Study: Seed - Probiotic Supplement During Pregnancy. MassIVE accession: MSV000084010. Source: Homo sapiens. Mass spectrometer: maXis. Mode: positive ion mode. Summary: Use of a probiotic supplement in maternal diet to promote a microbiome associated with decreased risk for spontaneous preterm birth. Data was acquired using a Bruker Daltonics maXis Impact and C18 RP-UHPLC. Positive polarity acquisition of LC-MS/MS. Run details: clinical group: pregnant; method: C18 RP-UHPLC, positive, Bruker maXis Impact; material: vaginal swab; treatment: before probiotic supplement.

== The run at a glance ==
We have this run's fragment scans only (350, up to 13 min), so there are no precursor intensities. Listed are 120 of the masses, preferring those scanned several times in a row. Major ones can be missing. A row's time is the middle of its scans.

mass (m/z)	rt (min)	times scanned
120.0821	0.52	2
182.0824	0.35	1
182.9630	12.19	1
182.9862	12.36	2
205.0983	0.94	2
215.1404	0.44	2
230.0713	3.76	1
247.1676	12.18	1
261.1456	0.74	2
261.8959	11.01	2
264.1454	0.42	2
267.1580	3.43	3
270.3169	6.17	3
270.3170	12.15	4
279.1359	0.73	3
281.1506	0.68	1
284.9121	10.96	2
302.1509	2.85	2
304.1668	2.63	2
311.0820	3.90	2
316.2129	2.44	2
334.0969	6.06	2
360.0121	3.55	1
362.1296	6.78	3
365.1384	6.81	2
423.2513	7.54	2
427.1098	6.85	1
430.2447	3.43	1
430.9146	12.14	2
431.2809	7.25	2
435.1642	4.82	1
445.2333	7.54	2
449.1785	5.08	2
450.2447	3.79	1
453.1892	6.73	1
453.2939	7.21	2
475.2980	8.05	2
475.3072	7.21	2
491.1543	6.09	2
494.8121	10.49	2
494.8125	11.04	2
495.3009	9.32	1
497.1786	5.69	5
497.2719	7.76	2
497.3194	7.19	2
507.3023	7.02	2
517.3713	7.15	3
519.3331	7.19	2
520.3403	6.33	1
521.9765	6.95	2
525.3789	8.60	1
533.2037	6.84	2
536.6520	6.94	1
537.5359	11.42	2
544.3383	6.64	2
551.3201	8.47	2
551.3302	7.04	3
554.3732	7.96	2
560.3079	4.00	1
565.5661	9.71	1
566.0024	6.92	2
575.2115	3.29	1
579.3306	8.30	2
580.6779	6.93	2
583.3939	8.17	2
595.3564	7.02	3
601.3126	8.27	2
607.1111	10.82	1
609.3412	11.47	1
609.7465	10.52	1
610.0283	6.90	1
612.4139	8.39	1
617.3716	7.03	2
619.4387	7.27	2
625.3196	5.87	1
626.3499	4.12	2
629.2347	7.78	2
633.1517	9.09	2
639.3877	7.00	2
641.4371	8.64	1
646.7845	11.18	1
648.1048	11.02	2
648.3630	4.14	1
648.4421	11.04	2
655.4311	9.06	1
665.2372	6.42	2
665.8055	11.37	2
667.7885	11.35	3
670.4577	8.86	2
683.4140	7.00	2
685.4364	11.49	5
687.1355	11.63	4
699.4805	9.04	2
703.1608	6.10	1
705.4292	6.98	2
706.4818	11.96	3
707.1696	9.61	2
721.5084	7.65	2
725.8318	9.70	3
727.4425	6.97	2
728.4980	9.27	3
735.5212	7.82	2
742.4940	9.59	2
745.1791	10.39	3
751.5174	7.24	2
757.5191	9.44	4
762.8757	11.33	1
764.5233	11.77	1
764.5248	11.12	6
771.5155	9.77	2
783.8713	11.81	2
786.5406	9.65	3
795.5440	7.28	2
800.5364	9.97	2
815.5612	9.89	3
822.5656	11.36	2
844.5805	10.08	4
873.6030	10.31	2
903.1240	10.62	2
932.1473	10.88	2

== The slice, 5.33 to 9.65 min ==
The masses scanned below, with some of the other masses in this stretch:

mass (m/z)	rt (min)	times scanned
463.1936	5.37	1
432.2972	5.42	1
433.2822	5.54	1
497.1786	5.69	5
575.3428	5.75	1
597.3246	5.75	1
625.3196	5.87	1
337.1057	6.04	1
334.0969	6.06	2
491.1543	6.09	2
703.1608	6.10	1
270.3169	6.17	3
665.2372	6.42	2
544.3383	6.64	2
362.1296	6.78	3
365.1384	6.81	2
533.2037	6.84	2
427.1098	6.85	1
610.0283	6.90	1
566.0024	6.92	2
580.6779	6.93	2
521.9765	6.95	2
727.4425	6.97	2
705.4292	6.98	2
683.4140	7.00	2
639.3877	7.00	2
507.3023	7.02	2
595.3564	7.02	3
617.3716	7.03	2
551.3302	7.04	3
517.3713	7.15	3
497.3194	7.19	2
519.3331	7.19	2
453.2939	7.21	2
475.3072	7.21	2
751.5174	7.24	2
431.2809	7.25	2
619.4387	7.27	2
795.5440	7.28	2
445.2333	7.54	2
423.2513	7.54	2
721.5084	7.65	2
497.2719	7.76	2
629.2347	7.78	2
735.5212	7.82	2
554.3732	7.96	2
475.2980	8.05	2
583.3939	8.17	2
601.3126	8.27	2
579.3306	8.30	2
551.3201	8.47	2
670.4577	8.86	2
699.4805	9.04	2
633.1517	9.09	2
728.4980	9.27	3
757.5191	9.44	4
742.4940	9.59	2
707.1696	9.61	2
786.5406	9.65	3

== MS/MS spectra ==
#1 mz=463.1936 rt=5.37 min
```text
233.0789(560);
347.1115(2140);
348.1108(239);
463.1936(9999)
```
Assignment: Likely formula C22H32O9 ([M+Na]+, ion C22H32NaO9+). (p = 0.89).
Peak assignments:
- 463.1936 C22H32NaO9+ precursor
- 347.1115 C16H20NaO7+
- 233.0789 C11H14NaO4+

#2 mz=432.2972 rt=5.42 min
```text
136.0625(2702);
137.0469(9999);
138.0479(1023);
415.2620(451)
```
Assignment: Likely formula C23H37N5O3 ([M+H]+, ion C23H38N5O3+). (p = 0.89). Class: Imidazopyrimidines. This scan alone may not settle the call.
Peak assignments:
- 137.0469 C5H5N4O+
- 136.0625 C5H6N5+
Chance of each structure for C23H37N5O3 [M+H]+:
- O=C(O)CCCCCCCCCCCCCCCCC(=O)Nc1ncnc2nc[nH]c12 (in silico), p=0.10
- 9-(6-aminopurin-9-yl)-8-oxooctadecanoic acid, CCCCCCCCCC(C(=O)CCCCCCC(=O)O)n1cnc2c(N)ncnc21, p=0.04
- 10-(6-aminopurin-9-yl)-8-oxooctadecanoic acid, CCCCCCCCC(CC(=O)CCCCCCC(=O)O)n1cnc2c(N)ncnc21, p=0.03
- not listed, p=0.83

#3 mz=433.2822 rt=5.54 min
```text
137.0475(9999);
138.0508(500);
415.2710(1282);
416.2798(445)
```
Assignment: Tentative composition C23H37N4O4+. (p = 0.61).
Peak assignments:
- 415.2710 C23H35N4O3+ (loss of H2O)
- 137.0475 C5H5N4O+

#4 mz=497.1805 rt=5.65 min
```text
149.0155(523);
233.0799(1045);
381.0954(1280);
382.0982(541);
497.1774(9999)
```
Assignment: Likely formula C25H30O9 ([M+Na]+, ion C25H30NaO9+). (p = 0.86). Class: Benzene and substituted derivatives. This scan alone may not settle the call.
Peak assignments:
- 497.1774 C25H30NaO9+ precursor
- 381.0954 C19H18NaO7+

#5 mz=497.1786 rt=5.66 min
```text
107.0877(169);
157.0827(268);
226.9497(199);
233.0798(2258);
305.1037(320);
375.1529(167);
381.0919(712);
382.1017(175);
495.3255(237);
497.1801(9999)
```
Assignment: Likely formula C25H30O9 ([M+Na]+, ion C25H30NaO9+). (p = 0.89).
Peak assignments:
- 497.1801 C25H30NaO9+ precursor
- 107.0877 C8H11+

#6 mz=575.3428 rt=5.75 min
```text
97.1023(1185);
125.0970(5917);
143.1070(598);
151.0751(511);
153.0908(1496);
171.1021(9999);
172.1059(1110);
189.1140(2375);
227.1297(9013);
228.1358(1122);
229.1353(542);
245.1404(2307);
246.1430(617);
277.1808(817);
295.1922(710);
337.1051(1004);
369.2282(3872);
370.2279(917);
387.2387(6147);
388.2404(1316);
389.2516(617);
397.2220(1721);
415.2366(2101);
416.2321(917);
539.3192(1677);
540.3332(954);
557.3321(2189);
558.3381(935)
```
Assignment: Tentative composition C29H51O11+.
Peak assignments:
- 557.3321 C29H49O10+ (loss of H2O)
- 539.3192 C29H47O9+ (loss of 2 H2O)
- 415.2366 C21H35O8+
- 397.2220 C21H33O7+
- 387.2387 C20H35O7+
- 369.2282 C20H33O6+
- 295.1922 C17H27O4+
- 277.1808 C17H25O3+
- 245.1404 C12H21O5+
- 227.1297 C12H19O4+
- 189.1140 C9H17O4+
- 171.1021 C9H15O3+
- 153.0908 C9H13O2+
- 151.0751 C9H11O2+
- 143.1070 C8H15O2+
- 125.0970 C8H13O+
- 97.1023 C7H13+

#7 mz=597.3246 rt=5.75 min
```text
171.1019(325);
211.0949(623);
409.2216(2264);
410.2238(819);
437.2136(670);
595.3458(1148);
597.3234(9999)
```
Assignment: Tentative composition C29H50NaO11+.
Peak assignments:
- 597.3234 C29H50NaO11+ precursor
- 437.2136 C21H34NaO8+
- 211.0949 C9H16NaO4+

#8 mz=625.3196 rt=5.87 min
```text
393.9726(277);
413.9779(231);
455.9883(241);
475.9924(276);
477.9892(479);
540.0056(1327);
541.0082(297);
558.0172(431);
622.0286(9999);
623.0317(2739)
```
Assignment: Composition C30H50NaO12+; not identified further. Another ion of the same compound would help confirm this. Some main peaks are unassigned, so the spectrum may be mixed.

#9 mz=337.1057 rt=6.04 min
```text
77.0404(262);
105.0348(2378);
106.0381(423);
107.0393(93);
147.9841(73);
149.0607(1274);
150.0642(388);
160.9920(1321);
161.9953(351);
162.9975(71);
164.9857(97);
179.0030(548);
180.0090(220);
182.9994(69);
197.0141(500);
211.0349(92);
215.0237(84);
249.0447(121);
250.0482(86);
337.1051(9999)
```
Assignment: Likely Diethylene glycol dibenzoate, O=C(OCCOCCOC(=O)c1ccccc1)c1ccccc1 (C18H18O5, [M+Na]+). (p = 0.85).
Peak assignments:
- 337.1051 C18H18NaO5+ precursor
- 149.0607 C9H9O2+
- 105.0348 C7H5O+ benzoyl
- 77.0404 C6H5+ phenyl
Chance of each structure for C18H18O5 [M+Na]+:
- Diethylene glycol dibenzoate, O=C(OCCOCCOC(=O)c1ccccc1)c1ccccc1, p=0.85
- not listed, p=0.15

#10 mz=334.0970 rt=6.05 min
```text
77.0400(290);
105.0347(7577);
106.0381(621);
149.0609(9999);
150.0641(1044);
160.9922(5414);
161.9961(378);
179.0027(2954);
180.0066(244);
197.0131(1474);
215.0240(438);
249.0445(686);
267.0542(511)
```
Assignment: No confident match or formula.

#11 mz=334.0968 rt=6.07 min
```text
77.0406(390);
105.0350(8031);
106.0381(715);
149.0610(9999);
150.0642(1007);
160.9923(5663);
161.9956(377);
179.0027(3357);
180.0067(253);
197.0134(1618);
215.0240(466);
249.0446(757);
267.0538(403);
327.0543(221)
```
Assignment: Formula candidates: C15H17N3O4P+, score 0.10.

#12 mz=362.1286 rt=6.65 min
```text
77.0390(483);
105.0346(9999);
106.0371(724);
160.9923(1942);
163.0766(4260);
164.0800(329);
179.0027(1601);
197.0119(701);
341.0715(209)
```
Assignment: Formula candidates: C18H21ClN3O3+, score 0.11.

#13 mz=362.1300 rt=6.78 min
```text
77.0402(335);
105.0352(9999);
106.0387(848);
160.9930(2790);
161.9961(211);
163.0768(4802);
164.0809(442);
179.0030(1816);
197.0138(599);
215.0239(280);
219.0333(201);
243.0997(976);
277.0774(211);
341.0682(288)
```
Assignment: Unknown.

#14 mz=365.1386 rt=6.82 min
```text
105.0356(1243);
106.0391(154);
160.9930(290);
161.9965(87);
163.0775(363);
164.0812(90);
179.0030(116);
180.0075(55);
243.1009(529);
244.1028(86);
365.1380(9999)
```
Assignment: [M+Na]+ of C20H22O5; best candidate, uncertain: Di(propylene glycol) dibenzoate, CC(COCC(C)OC(=O)c1ccccc1)OC(=O)c1ccccc1. (p = 0.53).
Peak assignments:
- 365.1380 C20H22NaO5+ precursor
- 163.0775 C10H11O2+
- 105.0356 C7H5O+
Chance of each structure for C20H22O5 [M+Na]+:
- Di(propylene glycol) dibenzoate, CC(COCC(C)OC(=O)c1ccccc1)OC(=O)c1ccccc1, p=0.53
- 2-(2-benzoyloxypropoxy)propyl benzoate, CC(COC(=O)c1ccccc1)OCC(C)OC(=O)c1ccccc1, p=0.16
- 2-(1-benzoyloxypropan-2-yloxy)propyl benzoate, CC(COC(=O)c1ccccc1)OC(C)COC(=O)c1ccccc1, p=0.07
- not listed, p=0.24

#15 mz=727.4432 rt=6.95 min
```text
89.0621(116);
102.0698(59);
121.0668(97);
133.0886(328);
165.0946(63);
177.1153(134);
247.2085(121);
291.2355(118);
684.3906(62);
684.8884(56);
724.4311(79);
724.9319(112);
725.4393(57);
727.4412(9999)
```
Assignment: Formula candidates: C42H63O10+, score 0.20. Low-mass fragments fit 89.0621 C4H9O2+. Commonly read as 89.0621 (polyethylene glycol unit), though other structures fit.

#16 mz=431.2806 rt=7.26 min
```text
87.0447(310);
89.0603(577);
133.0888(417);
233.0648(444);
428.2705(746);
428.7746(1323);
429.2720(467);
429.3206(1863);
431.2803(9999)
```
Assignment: Low-mass fragments fit 89.0603 C4H9O2+, 87.0447 C4H7O2+. Commonly read as 89.0603 (polyethylene glycol unit), though other structures fit.

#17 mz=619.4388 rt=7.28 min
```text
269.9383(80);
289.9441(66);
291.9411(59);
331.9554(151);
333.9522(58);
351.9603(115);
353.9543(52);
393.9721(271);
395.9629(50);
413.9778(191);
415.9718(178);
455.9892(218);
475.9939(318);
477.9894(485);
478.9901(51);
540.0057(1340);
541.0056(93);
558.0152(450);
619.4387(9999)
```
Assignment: Tentative composition C31H64NaO10+. Another ion of the same compound would help confirm this.

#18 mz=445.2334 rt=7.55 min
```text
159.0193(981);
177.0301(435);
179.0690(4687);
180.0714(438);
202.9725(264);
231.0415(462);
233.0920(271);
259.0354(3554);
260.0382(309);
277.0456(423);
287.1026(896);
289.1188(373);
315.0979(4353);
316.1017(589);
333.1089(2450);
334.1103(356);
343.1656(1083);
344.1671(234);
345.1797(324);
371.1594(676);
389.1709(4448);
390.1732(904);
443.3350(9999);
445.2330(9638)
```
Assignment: Tentative composition C20H39NaO7P+. (p = 0.90).
Peak assignments:
- 445.2330 C20H39NaO7P+ precursor
- 389.1709 C16H31NaO7P+ (loss of C4H8)
- 371.1594 C16H29NaO6P+ (loss of C4H10O)
- 333.1089 C12H23NaO7P+
- 315.0979 C12H21NaO6P+
- 287.1026 C11H21NaO5P+
- 277.0456 C8H15NaO7P+
- 259.0354 C8H13NaO6P+
- 179.0690 C8H12NaO3+
- 177.0301 C4H11NaO4P+
- 159.0193 C4H9NaO3P+

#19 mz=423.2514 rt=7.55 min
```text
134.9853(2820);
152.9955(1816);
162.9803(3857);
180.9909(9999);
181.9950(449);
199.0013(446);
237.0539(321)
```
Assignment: [M+H]+ of C20H39O7P; best candidate, uncertain: dibutyl 2-dibutoxyphosphorylbutanedioate, CCCCOC(=O)CC(C(=O)OCCCC)P(=O)(OCCCC)OCCCC. (p = 0.64).
Peak assignments:
- 199.0013 C4H8O7P+
- 180.9909 C4H6O6P+
- 162.9803 C4H4O5P+
- 152.9955 C3H6O5P+
- 134.9853 C3H4O4P+
Chance of each structure for C20H39O7P [M+H]+:
- dibutyl 2-dibutoxyphosphorylbutanedioate, CCCCOC(=O)CC(C(=O)OCCCC)P(=O)(OCCCC)OCCCC, p=0.64
- not listed, p=0.36

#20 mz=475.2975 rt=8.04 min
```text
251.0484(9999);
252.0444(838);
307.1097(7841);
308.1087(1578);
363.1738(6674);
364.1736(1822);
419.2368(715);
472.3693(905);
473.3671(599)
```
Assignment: [M+H]+ of C28H43O4P; best candidate, uncertain: bis(2,4-ditert-butylphenyl) hydrogen phosphate, CC(C)(C)c1ccc(OP(=O)(O)Oc2ccc(C(C)(C)C)cc2C(C)(C)C)c(C(C)(C)C)c1. (p = 0.57).
Peak assignments:
- 419.2368 C24H36O4P+ (loss of C4H8)
- 363.1738 C20H28O4P+
- 307.1097 C16H20O4P+
Chance of each structure for C28H43O4P [M+H]+:
- bis(2,4-ditert-butylphenyl) hydrogen phosphate, CC(C)(C)c1ccc(OP(=O)(O)Oc2ccc(C(C)(C)C)cc2C(C)(C)C)c(C(C)(C)C)c1, p=0.57
- not listed, p=0.43

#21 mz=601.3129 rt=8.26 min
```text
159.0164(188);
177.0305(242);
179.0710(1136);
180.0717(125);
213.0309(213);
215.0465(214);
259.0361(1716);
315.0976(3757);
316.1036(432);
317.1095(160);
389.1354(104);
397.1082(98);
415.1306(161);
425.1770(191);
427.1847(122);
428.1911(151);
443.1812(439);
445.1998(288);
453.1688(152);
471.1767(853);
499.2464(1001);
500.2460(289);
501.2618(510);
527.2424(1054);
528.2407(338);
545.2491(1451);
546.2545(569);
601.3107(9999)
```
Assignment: Likely formula C28H51O10P ([M+Na]+, ion C28H51NaO10P+). (p = 0.84).
Peak assignments:
- 601.3107 C28H51NaO10P+ precursor
- 545.2491 C24H43NaO10P+ (loss of C4H8)
- 527.2424 C24H41NaO9P+ (loss of C4H10O)
- 471.1767 C20H33NaO9P+
- 443.1812 C19H33NaO8P+

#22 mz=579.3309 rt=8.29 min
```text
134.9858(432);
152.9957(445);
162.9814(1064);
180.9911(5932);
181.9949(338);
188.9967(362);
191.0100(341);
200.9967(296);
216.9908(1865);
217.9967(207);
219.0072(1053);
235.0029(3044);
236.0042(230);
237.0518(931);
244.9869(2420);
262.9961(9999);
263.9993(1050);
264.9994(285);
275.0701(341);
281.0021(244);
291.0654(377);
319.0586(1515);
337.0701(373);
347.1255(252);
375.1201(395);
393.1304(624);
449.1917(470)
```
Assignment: Comes out with scan 21, and the two masses fit one molecule, C28H51O10P, as [M+Na]+ there and [M+H]+ here. That would make the ion C28H52O10P+.
Peak assignments:
- 449.1917 C20H34O9P+
- 393.1304 C16H26O9P+
- 262.9961 C8H8O8P+
- 244.9869 C8H6O7P+
- 237.0518 C8H14O6P+
- 216.9908 C7H6O6P+
- 180.9911 C4H6O6P+
- 162.9814 C4H4O5P+
- 152.9957 C3H6O5P+
- 134.9858 C3H4O4P+

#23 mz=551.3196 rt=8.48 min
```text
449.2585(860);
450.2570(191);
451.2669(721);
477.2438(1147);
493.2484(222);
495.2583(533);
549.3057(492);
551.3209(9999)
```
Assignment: Formula candidates: C28H48NaO9+, score 0.10. Precursor loses C4H8 to 495.2583.

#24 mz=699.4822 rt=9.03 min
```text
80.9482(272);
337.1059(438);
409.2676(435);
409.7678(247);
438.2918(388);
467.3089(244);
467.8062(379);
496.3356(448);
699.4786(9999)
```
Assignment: Tentative composition C38H69NO8P+. What was isolated is the M+1 isotope of that ion.

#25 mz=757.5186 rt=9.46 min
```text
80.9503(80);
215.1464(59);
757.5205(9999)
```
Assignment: Tentative composition C43H75NaO7P+. Another ion of the same compound would help confirm this.

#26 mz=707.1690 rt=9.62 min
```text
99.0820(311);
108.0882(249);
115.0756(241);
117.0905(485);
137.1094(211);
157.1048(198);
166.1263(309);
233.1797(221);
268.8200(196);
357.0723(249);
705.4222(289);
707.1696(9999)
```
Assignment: Reads as siloxane background ion. This scan alone may not settle the call. (p = 0.93)

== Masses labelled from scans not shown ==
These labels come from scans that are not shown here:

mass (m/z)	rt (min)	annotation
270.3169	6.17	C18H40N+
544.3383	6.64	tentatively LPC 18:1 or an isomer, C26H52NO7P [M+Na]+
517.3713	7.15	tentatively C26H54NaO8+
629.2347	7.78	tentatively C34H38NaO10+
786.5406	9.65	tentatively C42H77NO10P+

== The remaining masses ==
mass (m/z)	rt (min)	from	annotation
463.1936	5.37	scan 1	probably C22H32O9 [M+Na]+
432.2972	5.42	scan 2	probably C23H37N5O3 [M+H]+
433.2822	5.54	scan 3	tentatively C23H37N4O4+
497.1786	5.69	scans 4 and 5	probably C25H30O9 [M+Na]+
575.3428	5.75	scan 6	tentatively C29H51O11+
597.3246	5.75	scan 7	tentatively C29H50NaO11+
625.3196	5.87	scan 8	probably C30H50NaO12+ (the spectrum may be mixed)
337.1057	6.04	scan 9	likely Diethylene glycol dibenzoate, C18H18O5 [M+Na]+, usually a lab contaminant
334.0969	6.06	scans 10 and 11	unknown
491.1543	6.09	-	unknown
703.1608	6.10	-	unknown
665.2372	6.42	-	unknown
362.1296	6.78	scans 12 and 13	unknown
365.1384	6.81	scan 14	tentatively Di(propylene glycol) dibenzoate, C20H22O5 [M+Na]+, usually a lab contaminant
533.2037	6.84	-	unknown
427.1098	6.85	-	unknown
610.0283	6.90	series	likely a PEG-type polymer or detergent, in a series with steps of C2H4O
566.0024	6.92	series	likely a PEG-type polymer or detergent, in a series with steps of C2H4O
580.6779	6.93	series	likely a PEG-type polymer or detergent, in a series with steps of C2H4O
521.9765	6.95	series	likely a PEG-type polymer or detergent, in a series with steps of C2H4O
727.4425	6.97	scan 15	unknown
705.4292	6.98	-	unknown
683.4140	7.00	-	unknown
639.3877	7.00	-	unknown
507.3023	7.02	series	likely a PEG-type polymer or detergent, in a series with steps of C2H4O
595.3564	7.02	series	likely a PEG-type polymer or detergent, in a series with steps of C2H4O
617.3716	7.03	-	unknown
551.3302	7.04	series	likely a PEG-type polymer or detergent, in a series with steps of C2H4O
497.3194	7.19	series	likely a PEG-type polymer or detergent, in a series with steps of C2H4O
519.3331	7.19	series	likely a PEG-type polymer or detergent, in a series with steps of C2H4O
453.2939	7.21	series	likely a PEG-type polymer or detergent, in a series with steps of C2H4O
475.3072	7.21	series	likely a PEG-type polymer or detergent, in a series with steps of C2H4O
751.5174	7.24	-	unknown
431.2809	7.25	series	likely a PEG-type polymer or detergent, in a series with steps of C2H4O
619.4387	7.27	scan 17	tentatively C31H64NaO10+
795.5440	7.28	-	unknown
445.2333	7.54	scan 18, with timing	probably [M+Na]+ of the molecule that gives 423.2513 (tentatively dibutyl 2-dibutoxyphosphorylbutanedioate), usually a lab contaminant
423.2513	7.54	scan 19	tentatively dibutyl 2-dibutoxyphosphorylbutanedioate, C20H39O7P [M+H]+, usually a lab contaminant
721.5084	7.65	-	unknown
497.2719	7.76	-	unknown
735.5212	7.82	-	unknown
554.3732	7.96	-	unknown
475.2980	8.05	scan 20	tentatively bis(2,4-ditert-butylphenyl) hydrogen phosphate, C28H43O4P [M+H]+, usually a lab contaminant
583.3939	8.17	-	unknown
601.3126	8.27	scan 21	probably C28H51O10P [M+Na]+
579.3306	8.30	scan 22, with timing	probably [M+H]+ of the molecule that gives 601.3126 (C28H51O10P)
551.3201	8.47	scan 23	unknown
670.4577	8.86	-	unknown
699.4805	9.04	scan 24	perhaps an isotope peak of C38H69NO8P+
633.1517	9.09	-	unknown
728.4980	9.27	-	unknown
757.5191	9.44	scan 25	tentatively C43H75NaO7P+
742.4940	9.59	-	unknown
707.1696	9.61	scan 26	probably a siloxane background ion

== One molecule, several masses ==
- At 7.54 min, 2 masses probably come from one molecule, tentatively dibutyl 2-dibutoxyphosphorylbutanedioate (C20H39O7P), usually a lab contaminant: 423.2513 [M+H]+ and 445.2333 [M+Na]+.
- At 8.27 min, 2 masses probably come from one molecule, C28H51O10P: 601.3126 [M+Na]+ and 579.3306 [M+H]+.